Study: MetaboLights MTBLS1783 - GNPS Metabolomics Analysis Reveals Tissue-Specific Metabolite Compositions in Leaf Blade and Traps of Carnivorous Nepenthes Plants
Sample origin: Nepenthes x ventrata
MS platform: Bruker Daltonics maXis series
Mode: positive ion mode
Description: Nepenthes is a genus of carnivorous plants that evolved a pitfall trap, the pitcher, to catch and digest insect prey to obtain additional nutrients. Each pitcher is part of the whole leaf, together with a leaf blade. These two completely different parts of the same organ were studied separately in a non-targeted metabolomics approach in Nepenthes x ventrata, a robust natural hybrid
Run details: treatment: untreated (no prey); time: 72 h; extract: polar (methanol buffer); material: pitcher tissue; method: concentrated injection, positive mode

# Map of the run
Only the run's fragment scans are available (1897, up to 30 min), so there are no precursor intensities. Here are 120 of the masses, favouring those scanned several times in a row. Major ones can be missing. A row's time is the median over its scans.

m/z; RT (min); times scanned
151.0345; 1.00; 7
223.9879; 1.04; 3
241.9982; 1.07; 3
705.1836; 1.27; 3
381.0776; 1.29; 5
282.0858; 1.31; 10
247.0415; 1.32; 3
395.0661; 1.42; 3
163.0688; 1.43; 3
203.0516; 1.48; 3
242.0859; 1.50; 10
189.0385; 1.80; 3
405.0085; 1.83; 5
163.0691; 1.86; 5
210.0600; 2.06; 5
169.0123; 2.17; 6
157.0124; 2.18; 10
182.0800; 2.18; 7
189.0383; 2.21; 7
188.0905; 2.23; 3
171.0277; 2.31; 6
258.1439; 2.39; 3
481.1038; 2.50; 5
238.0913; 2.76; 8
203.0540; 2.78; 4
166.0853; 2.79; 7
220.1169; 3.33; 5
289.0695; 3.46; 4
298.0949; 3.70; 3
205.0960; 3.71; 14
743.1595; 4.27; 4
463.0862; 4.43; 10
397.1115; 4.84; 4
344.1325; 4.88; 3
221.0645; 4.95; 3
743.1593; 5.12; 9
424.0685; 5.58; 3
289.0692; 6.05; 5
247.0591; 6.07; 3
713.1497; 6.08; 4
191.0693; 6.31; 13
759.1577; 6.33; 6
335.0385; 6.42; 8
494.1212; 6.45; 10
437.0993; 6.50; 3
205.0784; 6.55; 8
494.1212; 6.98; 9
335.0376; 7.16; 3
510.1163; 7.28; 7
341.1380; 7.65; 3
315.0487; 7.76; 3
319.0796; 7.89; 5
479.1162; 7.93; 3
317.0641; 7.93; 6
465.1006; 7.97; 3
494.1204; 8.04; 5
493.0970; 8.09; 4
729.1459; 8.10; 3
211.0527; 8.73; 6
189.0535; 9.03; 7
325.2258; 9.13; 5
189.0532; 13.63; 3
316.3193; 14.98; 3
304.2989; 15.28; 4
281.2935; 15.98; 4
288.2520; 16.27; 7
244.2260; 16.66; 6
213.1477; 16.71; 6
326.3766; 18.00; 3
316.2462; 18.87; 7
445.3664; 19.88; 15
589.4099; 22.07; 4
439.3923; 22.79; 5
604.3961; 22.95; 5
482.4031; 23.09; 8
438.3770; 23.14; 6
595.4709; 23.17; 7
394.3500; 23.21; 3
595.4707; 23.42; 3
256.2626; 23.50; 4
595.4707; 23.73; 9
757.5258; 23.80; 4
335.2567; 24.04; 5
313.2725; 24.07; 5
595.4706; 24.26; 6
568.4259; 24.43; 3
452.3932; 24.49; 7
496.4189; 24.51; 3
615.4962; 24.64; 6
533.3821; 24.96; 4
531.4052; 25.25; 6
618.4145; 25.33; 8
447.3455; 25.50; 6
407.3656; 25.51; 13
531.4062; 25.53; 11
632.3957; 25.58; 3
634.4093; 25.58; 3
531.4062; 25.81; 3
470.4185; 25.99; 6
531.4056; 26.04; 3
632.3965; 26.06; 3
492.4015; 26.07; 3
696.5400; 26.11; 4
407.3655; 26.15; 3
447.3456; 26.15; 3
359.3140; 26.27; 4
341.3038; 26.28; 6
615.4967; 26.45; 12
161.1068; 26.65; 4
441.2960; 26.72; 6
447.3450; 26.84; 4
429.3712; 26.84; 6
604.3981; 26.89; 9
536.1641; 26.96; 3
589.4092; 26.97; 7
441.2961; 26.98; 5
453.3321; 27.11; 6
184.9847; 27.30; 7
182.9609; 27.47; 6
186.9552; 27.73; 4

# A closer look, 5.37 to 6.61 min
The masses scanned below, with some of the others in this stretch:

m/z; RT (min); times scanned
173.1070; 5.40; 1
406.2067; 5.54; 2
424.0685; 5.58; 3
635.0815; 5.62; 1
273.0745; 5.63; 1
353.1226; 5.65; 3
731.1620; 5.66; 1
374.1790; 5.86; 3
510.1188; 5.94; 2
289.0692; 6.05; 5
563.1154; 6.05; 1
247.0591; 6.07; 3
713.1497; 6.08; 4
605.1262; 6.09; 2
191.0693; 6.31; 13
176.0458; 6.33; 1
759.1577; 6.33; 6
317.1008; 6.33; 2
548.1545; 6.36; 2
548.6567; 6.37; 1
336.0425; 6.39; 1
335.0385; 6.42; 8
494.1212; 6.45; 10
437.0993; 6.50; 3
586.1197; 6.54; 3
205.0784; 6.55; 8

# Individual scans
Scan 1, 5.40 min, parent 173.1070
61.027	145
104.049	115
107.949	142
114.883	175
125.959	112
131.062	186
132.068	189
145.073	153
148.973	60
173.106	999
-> Ion formula probably C11H13N2+.

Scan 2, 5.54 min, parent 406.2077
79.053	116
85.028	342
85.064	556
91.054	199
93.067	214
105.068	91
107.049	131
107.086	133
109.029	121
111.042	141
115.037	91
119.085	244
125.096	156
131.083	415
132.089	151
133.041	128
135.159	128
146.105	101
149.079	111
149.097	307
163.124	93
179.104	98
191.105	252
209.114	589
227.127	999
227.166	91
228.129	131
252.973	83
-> [M+NH4]+ of C18H28O9; a weak lead is 12:4+3O fatty acyl hexoside, O=C(O)CC1CCC(=O)C1CC=CCCOC1OC(CO)C(O)C(O)C1O or something close to it. A better scan would help confirm this.
Peak formulas, by exact mass:
m/z 227.127 C12H19O4+
m/z 149.097 C10H13O+
m/z 149.079 C6H13O4+
m/z 125.096 C8H13O+
m/z 119.085 C9H11+
m/z 107.086 C8H11+
m/z 107.049 C7H7O+
m/z 91.054 C7H7+
m/z 85.064 C5H9O+
m/z 85.028 C4H5O2+
Chance of each structure for C18H28O9 [M+NH4]+:
0.15 12:4+3O fatty acyl hexoside, O=C(O)CC1CCC(=O)C1CC=CCCOC1OC(CO)C(O)C(O)C1O
0.10 beta-Glucopyranosyl-11-hydroxyjasmonic acid, CC(C=CCC1C(=O)CCC1CC(=O)O)OC1OC(CO)C(O)C(O)C1O
0.08 O=C(O)CC1CCC(=O)C1CC=CCCOC1C(CO)OC(O)C(O)C1O
0.03 O=C(CC1CCC(=O)C1CC=CCCO)OC1OC(CO)C(O)C(O)C1O (in silico)
0.64 other

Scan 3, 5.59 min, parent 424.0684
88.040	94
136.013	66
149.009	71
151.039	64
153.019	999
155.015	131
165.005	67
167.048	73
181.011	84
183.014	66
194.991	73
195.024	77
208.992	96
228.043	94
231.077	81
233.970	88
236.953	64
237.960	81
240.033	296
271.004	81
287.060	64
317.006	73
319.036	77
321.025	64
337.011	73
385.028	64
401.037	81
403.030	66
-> Ion C18H18NO9S+, likely [M+H]+ of C18H17NO9S; structure open. A better scan would help confirm this.
Peak formulas, by exact mass:
m/z 287.060 C12H15O6S+
m/z 240.033 C10H10NO4S+
m/z 233.970 C6H4NO7S+
m/z 208.992 C5H5O9+
m/z 183.014 C4H7O8+
m/z 167.048 C12H7O+
m/z 155.015 C7H7O2S+
m/z 153.019 C7H5O4+
m/z 151.039 C8H7O3+
m/z 149.009 C4H5O6+

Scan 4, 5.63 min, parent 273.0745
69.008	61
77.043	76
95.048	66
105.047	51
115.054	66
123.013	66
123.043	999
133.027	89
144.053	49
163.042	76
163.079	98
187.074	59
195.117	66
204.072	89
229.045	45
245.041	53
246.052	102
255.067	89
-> The ion is C15H13O5+.
Peak formulas, by exact mass:
m/z 246.052 C13H10O5+•
m/z 133.027 C8H5O2+
m/z 123.043 C7H7O2+
m/z 115.054 C9H7+
m/z 95.048 C6H7O+

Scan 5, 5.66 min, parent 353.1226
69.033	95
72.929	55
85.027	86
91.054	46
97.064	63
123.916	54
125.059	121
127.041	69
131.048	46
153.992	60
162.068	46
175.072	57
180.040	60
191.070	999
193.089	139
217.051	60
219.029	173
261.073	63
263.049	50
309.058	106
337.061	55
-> Ion formula probably C17H21O8+.
Peak formulas, by exact mass:
m/z 309.058 C14H13O8+
m/z 219.029 C11H7O5+
m/z 191.070 C11H11O3+
m/z 125.059 C7H9O2+
m/z 97.064 C6H9O+
m/z 91.054 C7H7+
m/z 69.033 C4H5O+

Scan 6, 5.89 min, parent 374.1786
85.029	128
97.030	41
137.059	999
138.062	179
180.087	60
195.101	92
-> Ion formula probably C17H28NO8+. A better scan would help confirm this.
Peak formulas, by exact mass:
m/z 195.101 C11H15O3+
m/z 180.087 C6H14NO5+
m/z 137.059 C8H9O2+
Chance of each structure for C17H24O8 [M+NH4]+:
0.10 Zingerone I(2)-glucopyranoside, COc1cc(CCC(C)=O)ccc1OC1OC(CO)C(O)C(O)C1O
0.03 COc1cc(CCC(=O)CC2OC(CO)C(O)C(O)C2O)ccc1O
0.87 other

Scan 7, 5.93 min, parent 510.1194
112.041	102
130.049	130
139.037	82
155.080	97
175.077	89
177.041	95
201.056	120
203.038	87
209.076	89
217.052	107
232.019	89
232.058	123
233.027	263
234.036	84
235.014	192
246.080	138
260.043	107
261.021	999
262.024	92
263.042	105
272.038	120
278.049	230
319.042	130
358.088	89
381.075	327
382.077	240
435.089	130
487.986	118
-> Losses from the precursor: C2H5NO2 to 435.089. No confident formula. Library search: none.

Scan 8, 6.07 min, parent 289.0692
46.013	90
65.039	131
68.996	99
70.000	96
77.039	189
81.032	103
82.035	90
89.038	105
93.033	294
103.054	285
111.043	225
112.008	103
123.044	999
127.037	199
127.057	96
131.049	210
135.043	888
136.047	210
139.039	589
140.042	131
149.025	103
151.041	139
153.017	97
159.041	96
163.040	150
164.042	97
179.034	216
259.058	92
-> Ion C15H13O6+, likely [M+H]+ of C15H12O6; structure open.
Peak formulas, by exact mass:
m/z 259.058 C14H11O5+
m/z 179.034 C9H7O4+
m/z 163.040 C9H7O3+
m/z 153.017 C7H5O4+
m/z 139.039 C7H7O3+
m/z 135.043 C8H7O2+
m/z 131.049 C9H7O+
m/z 123.044 C7H7O2+
m/z 111.043 C6H7O2+
m/z 103.054 C8H7+
m/z 93.033 C6H5O+
m/z 89.038 C7H5+
m/z 81.032 C5H5O+
m/z 77.039 C6H5+
m/z 65.039 C5H5+
Chance of each structure for C15H12O6 [M+H]+:
0.13 O=C1Cc2c(O)cc(O)cc2OC1c1ccc(O)c(O)c1
0.06 2-(3,4-dihydroxyphenyl)-4H-chromene-4,5,7-triol, Oc1cc(O)c2c(c1)OC(c1ccc(O)c(O)c1)=CC2O
0.03 4-(5,7-dihydroxy-2H-chromen-3-yl)benzene-1,2,3-triol, Oc1cc(O)c2c(c1)OCC(c1ccc(O)c(O)c1O)=C2
0.78 other

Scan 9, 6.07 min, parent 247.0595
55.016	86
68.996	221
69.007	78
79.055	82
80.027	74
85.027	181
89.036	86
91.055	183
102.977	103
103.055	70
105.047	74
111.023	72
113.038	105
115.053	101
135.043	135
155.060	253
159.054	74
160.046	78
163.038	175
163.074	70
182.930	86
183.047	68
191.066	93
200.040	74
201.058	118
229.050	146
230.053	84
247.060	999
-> The ion is C13H11O5+.

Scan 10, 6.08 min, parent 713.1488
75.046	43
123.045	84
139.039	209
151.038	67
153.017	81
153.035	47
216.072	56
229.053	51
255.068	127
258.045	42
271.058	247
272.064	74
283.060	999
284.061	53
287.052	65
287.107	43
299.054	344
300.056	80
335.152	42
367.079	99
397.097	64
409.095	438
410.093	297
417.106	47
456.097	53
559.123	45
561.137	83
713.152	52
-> Ion C37H29O15+, likely [M+H]+ of C37H28O15; structure open.
Peak formulas, by exact mass:
m/z 713.152 C37H29O15+ (precursor)
m/z 561.137 C30H25O11+
m/z 559.123 C30H23O11+
m/z 367.079 C20H15O7+
m/z 299.054 C16H11O6+
m/z 287.107 C20H15O2+
m/z 283.060 C16H11O5+
m/z 229.053 C6H13O9+
m/z 153.017 C7H5O4+
m/z 151.038 C8H7O3+
m/z 139.039 C7H7O3+
m/z 123.045 C7H7O2+

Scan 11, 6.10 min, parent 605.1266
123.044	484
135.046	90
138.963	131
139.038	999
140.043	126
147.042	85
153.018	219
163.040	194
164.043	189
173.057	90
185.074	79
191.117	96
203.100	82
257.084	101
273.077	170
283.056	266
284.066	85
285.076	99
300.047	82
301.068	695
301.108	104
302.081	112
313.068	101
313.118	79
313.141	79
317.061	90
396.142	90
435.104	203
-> Ion C31H25O13+, likely [M+H]+ of C31H24O13; structure open. Class: Flavonoids.
Peak formulas, by exact mass:
m/z 435.104 C24H19O8+
m/z 313.068 C17H13O6+
m/z 301.108 C17H17O5+
m/z 301.068 C16H13O6+
m/z 285.076 C16H13O5+
m/z 273.077 C15H13O5+
m/z 163.040 C9H7O3+
m/z 153.018 C7H5O4+
m/z 139.038 C7H7O3+
m/z 123.044 C7H7O2+

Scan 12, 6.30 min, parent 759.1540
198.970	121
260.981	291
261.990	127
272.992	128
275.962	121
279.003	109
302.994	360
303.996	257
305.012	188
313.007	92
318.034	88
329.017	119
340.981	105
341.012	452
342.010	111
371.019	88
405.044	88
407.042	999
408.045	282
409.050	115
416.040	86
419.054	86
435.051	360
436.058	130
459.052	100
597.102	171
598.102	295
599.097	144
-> Losses from the precursor: C6H10O5 to 597.102, C12H20O10 to 435.051. No confident formula. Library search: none.

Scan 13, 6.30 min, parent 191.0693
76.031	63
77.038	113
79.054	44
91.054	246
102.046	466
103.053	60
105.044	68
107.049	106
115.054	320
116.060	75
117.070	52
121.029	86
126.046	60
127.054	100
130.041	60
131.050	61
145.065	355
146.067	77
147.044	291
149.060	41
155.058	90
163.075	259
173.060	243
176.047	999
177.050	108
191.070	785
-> The ion is C11H11O3+.
Peak formulas, by exact mass:
m/z 191.070 C11H11O3+ (precursor)
m/z 176.047 C10H8O3+•
m/z 173.060 C11H9O2+
m/z 163.075 C10H11O2+
m/z 149.060 C9H9O2+
m/z 147.044 C9H7O2+
m/z 145.065 C10H9O+
m/z 127.054 C10H7+
m/z 121.029 C7H5O2+
m/z 117.070 C9H9+
m/z 115.054 C9H7+
m/z 107.049 C7H7O+
m/z 102.046 C8H6+•
m/z 91.054 C7H7+
m/z 79.054 C6H7+
m/z 77.038 C6H5+

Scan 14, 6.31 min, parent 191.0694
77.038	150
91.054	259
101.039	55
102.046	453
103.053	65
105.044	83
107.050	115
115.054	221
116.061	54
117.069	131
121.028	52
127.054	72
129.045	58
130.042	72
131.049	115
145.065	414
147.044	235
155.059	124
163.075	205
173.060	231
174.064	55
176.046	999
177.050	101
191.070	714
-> The ion is C11H11O3+.
Peak formulas, by exact mass:
m/z 191.070 C11H11O3+ (precursor)
m/z 176.046 C10H8O3+•
m/z 173.060 C11H9O2+
m/z 163.075 C10H11O2+
m/z 147.044 C9H7O2+
m/z 145.065 C10H9O+
m/z 131.049 C9H7O+
m/z 127.054 C10H7+
m/z 121.028 C7H5O2+
m/z 117.069 C9H9+
m/z 115.054 C9H7+
m/z 107.050 C7H7O+
m/z 102.046 C8H6+•
m/z 101.039 C8H5+
m/z 91.054 C7H7+
m/z 77.038 C6H5+

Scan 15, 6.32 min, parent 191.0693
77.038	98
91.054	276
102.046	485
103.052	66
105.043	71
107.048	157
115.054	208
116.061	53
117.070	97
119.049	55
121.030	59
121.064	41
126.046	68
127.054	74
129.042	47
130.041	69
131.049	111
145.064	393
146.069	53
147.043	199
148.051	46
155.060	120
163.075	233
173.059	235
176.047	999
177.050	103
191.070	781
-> The ion is C11H11O3+.
Peak formulas, by exact mass:
m/z 191.070 C11H11O3+ (precursor)
m/z 176.047 C10H8O3+•
m/z 173.059 C11H9O2+
m/z 163.075 C10H11O2+
m/z 147.043 C9H7O2+
m/z 145.064 C10H9O+
m/z 131.049 C9H7O+
m/z 127.054 C10H7+
m/z 121.064 C8H9O+
m/z 119.049 C8H7O+
m/z 117.070 C9H9+
m/z 115.054 C9H7+
m/z 107.048 C7H7O+
m/z 102.046 C8H6+•
m/z 91.054 C7H7+
m/z 77.038 C6H5+

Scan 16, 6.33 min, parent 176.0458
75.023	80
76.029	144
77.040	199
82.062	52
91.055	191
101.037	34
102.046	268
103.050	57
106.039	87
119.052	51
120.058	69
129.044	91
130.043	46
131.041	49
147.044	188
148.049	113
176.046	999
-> Losses from the precursor: C2H2O3 to 102.046. Small ions: 129.044 C8H5N2+. Candidate ion formulas, none certain: C6H11NO3P+ 0.27. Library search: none.

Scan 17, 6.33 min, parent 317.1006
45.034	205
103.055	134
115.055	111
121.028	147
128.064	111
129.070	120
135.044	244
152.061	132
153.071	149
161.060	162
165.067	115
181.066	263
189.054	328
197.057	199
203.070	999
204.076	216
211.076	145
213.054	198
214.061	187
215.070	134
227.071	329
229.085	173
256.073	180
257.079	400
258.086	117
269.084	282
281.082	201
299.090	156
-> Ion C17H17O6+, likely [M+H]+ of C17H16O6; structure open.
Peak formulas, by exact mass:
m/z 299.090 C17H15O5+
m/z 281.082 C17H13O4+
m/z 257.079 C15H13O4+
m/z 256.073 C15H12O4+•
m/z 229.085 C14H13O3+
m/z 227.071 C14H11O3+
m/z 215.070 C13H11O3+
m/z 214.061 C13H10O3+•
m/z 213.054 C13H9O3+
m/z 211.076 C14H11O2+
m/z 203.070 C12H11O3+
m/z 189.054 C11H9O3+
m/z 161.060 C10H9O2+
m/z 153.071 C12H9+
m/z 152.061 C12H8+•
m/z 135.044 C8H7O2+
m/z 129.070 C10H9+
m/z 121.028 C7H5O2+
m/z 115.055 C9H7+
m/z 103.055 C8H7+
m/z 45.034 C2H5O+

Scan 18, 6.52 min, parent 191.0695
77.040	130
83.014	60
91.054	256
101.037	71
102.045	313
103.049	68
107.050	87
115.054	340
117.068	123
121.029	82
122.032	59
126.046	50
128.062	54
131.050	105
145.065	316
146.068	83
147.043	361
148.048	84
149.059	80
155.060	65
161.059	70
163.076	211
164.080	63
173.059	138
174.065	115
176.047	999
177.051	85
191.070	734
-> The ion is C11H11O3+.
Peak formulas, by exact mass:
m/z 191.070 C11H11O3+ (precursor)
m/z 176.047 C10H8O3+•
m/z 173.059 C11H9O2+
m/z 163.076 C10H11O2+
m/z 161.059 C10H9O2+
m/z 149.059 C9H9O2+
m/z 147.043 C9H7O2+
m/z 145.065 C10H9O+
m/z 115.054 C9H7+
m/z 107.050 C7H7O+
m/z 102.045 C8H6+•
m/z 91.054 C7H7+

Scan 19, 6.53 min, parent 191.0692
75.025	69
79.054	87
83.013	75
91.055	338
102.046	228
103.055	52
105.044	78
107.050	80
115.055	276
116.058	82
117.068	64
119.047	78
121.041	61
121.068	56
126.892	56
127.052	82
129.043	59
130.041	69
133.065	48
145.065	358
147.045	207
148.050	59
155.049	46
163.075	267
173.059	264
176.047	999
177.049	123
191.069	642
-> The ion is C11H11O3+.
Peak formulas, by exact mass:
m/z 191.069 C11H11O3+ (precursor)
m/z 176.047 C10H8O3+•
m/z 173.059 C11H9O2+
m/z 163.075 C10H11O2+
m/z 155.049 C11H7O+
m/z 145.065 C10H9O+
m/z 133.065 C9H9O+
m/z 115.055 C9H7+
m/z 107.050 C7H7O+
m/z 102.046 C8H6+•
m/z 91.055 C7H7+
m/z 83.013 C4H3O2+
m/z 79.054 C6H7+

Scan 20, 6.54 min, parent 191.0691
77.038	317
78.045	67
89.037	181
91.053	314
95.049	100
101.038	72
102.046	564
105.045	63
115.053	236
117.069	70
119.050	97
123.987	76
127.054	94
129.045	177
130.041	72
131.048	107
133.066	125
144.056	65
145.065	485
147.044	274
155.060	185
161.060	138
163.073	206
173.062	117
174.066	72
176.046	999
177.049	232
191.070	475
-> The ion is C11H11O3+.
Peak formulas, by exact mass:
m/z 191.070 C11H11O3+ (precursor)
m/z 176.046 C10H8O3+•
m/z 161.060 C10H9O2+
m/z 147.044 C9H7O2+
m/z 145.065 C10H9O+
m/z 131.048 C9H7O+
m/z 127.054 C10H7+
m/z 119.050 C8H7O+
m/z 117.069 C9H9+
m/z 102.046 C8H6+•
m/z 101.038 C8H5+
m/z 95.049 C6H7O+
m/z 91.053 C7H7+
m/z 89.037 C7H5+
m/z 77.038 C6H5+

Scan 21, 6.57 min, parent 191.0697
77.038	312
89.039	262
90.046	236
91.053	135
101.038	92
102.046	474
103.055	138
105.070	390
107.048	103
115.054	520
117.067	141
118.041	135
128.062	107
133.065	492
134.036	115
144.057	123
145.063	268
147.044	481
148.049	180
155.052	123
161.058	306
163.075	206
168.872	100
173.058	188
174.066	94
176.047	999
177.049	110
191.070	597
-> The ion is C11H11O3+.
Peak formulas, by exact mass:
m/z 191.070 C11H11O3+ (precursor)
m/z 176.047 C10H8O3+•
m/z 173.058 C11H9O2+
m/z 163.075 C10H11O2+
m/z 147.044 C9H7O2+
m/z 144.057 C10H8O+•
m/z 134.036 C8H6O2+•
m/z 133.065 C9H9O+
m/z 128.062 C10H8+•
m/z 118.041 C8H6O+•
m/z 115.054 C9H7+
m/z 107.048 C7H7O+
m/z 105.070 C8H9+
m/z 103.055 C8H7+
m/z 102.046 C8H6+•
m/z 101.038 C8H5+
m/z 91.053 C7H7+
m/z 90.046 C7H6+•
m/z 89.039 C7H5+
m/z 77.038 C6H5+

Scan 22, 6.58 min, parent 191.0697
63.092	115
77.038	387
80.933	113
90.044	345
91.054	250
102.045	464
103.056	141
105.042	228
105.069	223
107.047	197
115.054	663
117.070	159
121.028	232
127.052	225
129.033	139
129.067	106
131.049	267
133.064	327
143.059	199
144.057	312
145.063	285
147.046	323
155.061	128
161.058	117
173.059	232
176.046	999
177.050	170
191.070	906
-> The ion is C11H11O3+.
Peak formulas, by exact mass:
m/z 191.070 C11H11O3+ (precursor)
m/z 176.046 C10H8O3+•
m/z 173.059 C11H9O2+
m/z 144.057 C10H8O+•
m/z 133.064 C9H9O+
m/z 131.049 C9H7O+
m/z 129.033 C9H5O+
m/z 121.028 C7H5O2+
m/z 117.070 C9H9+
m/z 115.054 C9H7+
m/z 105.069 C8H9+
m/z 91.054 C7H7+
m/z 77.038 C6H5+

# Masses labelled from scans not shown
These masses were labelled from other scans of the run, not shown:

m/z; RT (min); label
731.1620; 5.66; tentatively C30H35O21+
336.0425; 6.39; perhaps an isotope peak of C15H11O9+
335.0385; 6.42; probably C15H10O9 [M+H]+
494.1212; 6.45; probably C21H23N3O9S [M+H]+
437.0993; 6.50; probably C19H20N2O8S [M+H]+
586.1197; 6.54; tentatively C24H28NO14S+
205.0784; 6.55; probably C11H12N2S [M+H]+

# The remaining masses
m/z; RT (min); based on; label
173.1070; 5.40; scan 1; tentatively C11H13N2+
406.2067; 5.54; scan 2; tentatively 12:4+3O fatty acyl hexoside or an isomer, C18H28O9 [M+NH4]+
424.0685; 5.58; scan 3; probably C18H17NO9S [M+H]+
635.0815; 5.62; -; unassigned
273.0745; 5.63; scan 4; C15H13O5+
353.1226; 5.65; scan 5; tentatively C17H21O8+
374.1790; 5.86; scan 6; tentatively C17H28NO8+
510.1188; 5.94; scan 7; unassigned
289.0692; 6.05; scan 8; probably C15H12O6 [M+H]+
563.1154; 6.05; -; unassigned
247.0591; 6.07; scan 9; probably C13H11O5+
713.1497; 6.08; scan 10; probably C37H28O15 [M+H]+
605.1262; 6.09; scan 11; probably C31H24O13 [M+H]+
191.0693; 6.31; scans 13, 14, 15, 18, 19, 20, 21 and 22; C11H11O3+
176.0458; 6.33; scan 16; unassigned
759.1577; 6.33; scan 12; unassigned
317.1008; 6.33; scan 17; probably C17H16O6 [M+H]+
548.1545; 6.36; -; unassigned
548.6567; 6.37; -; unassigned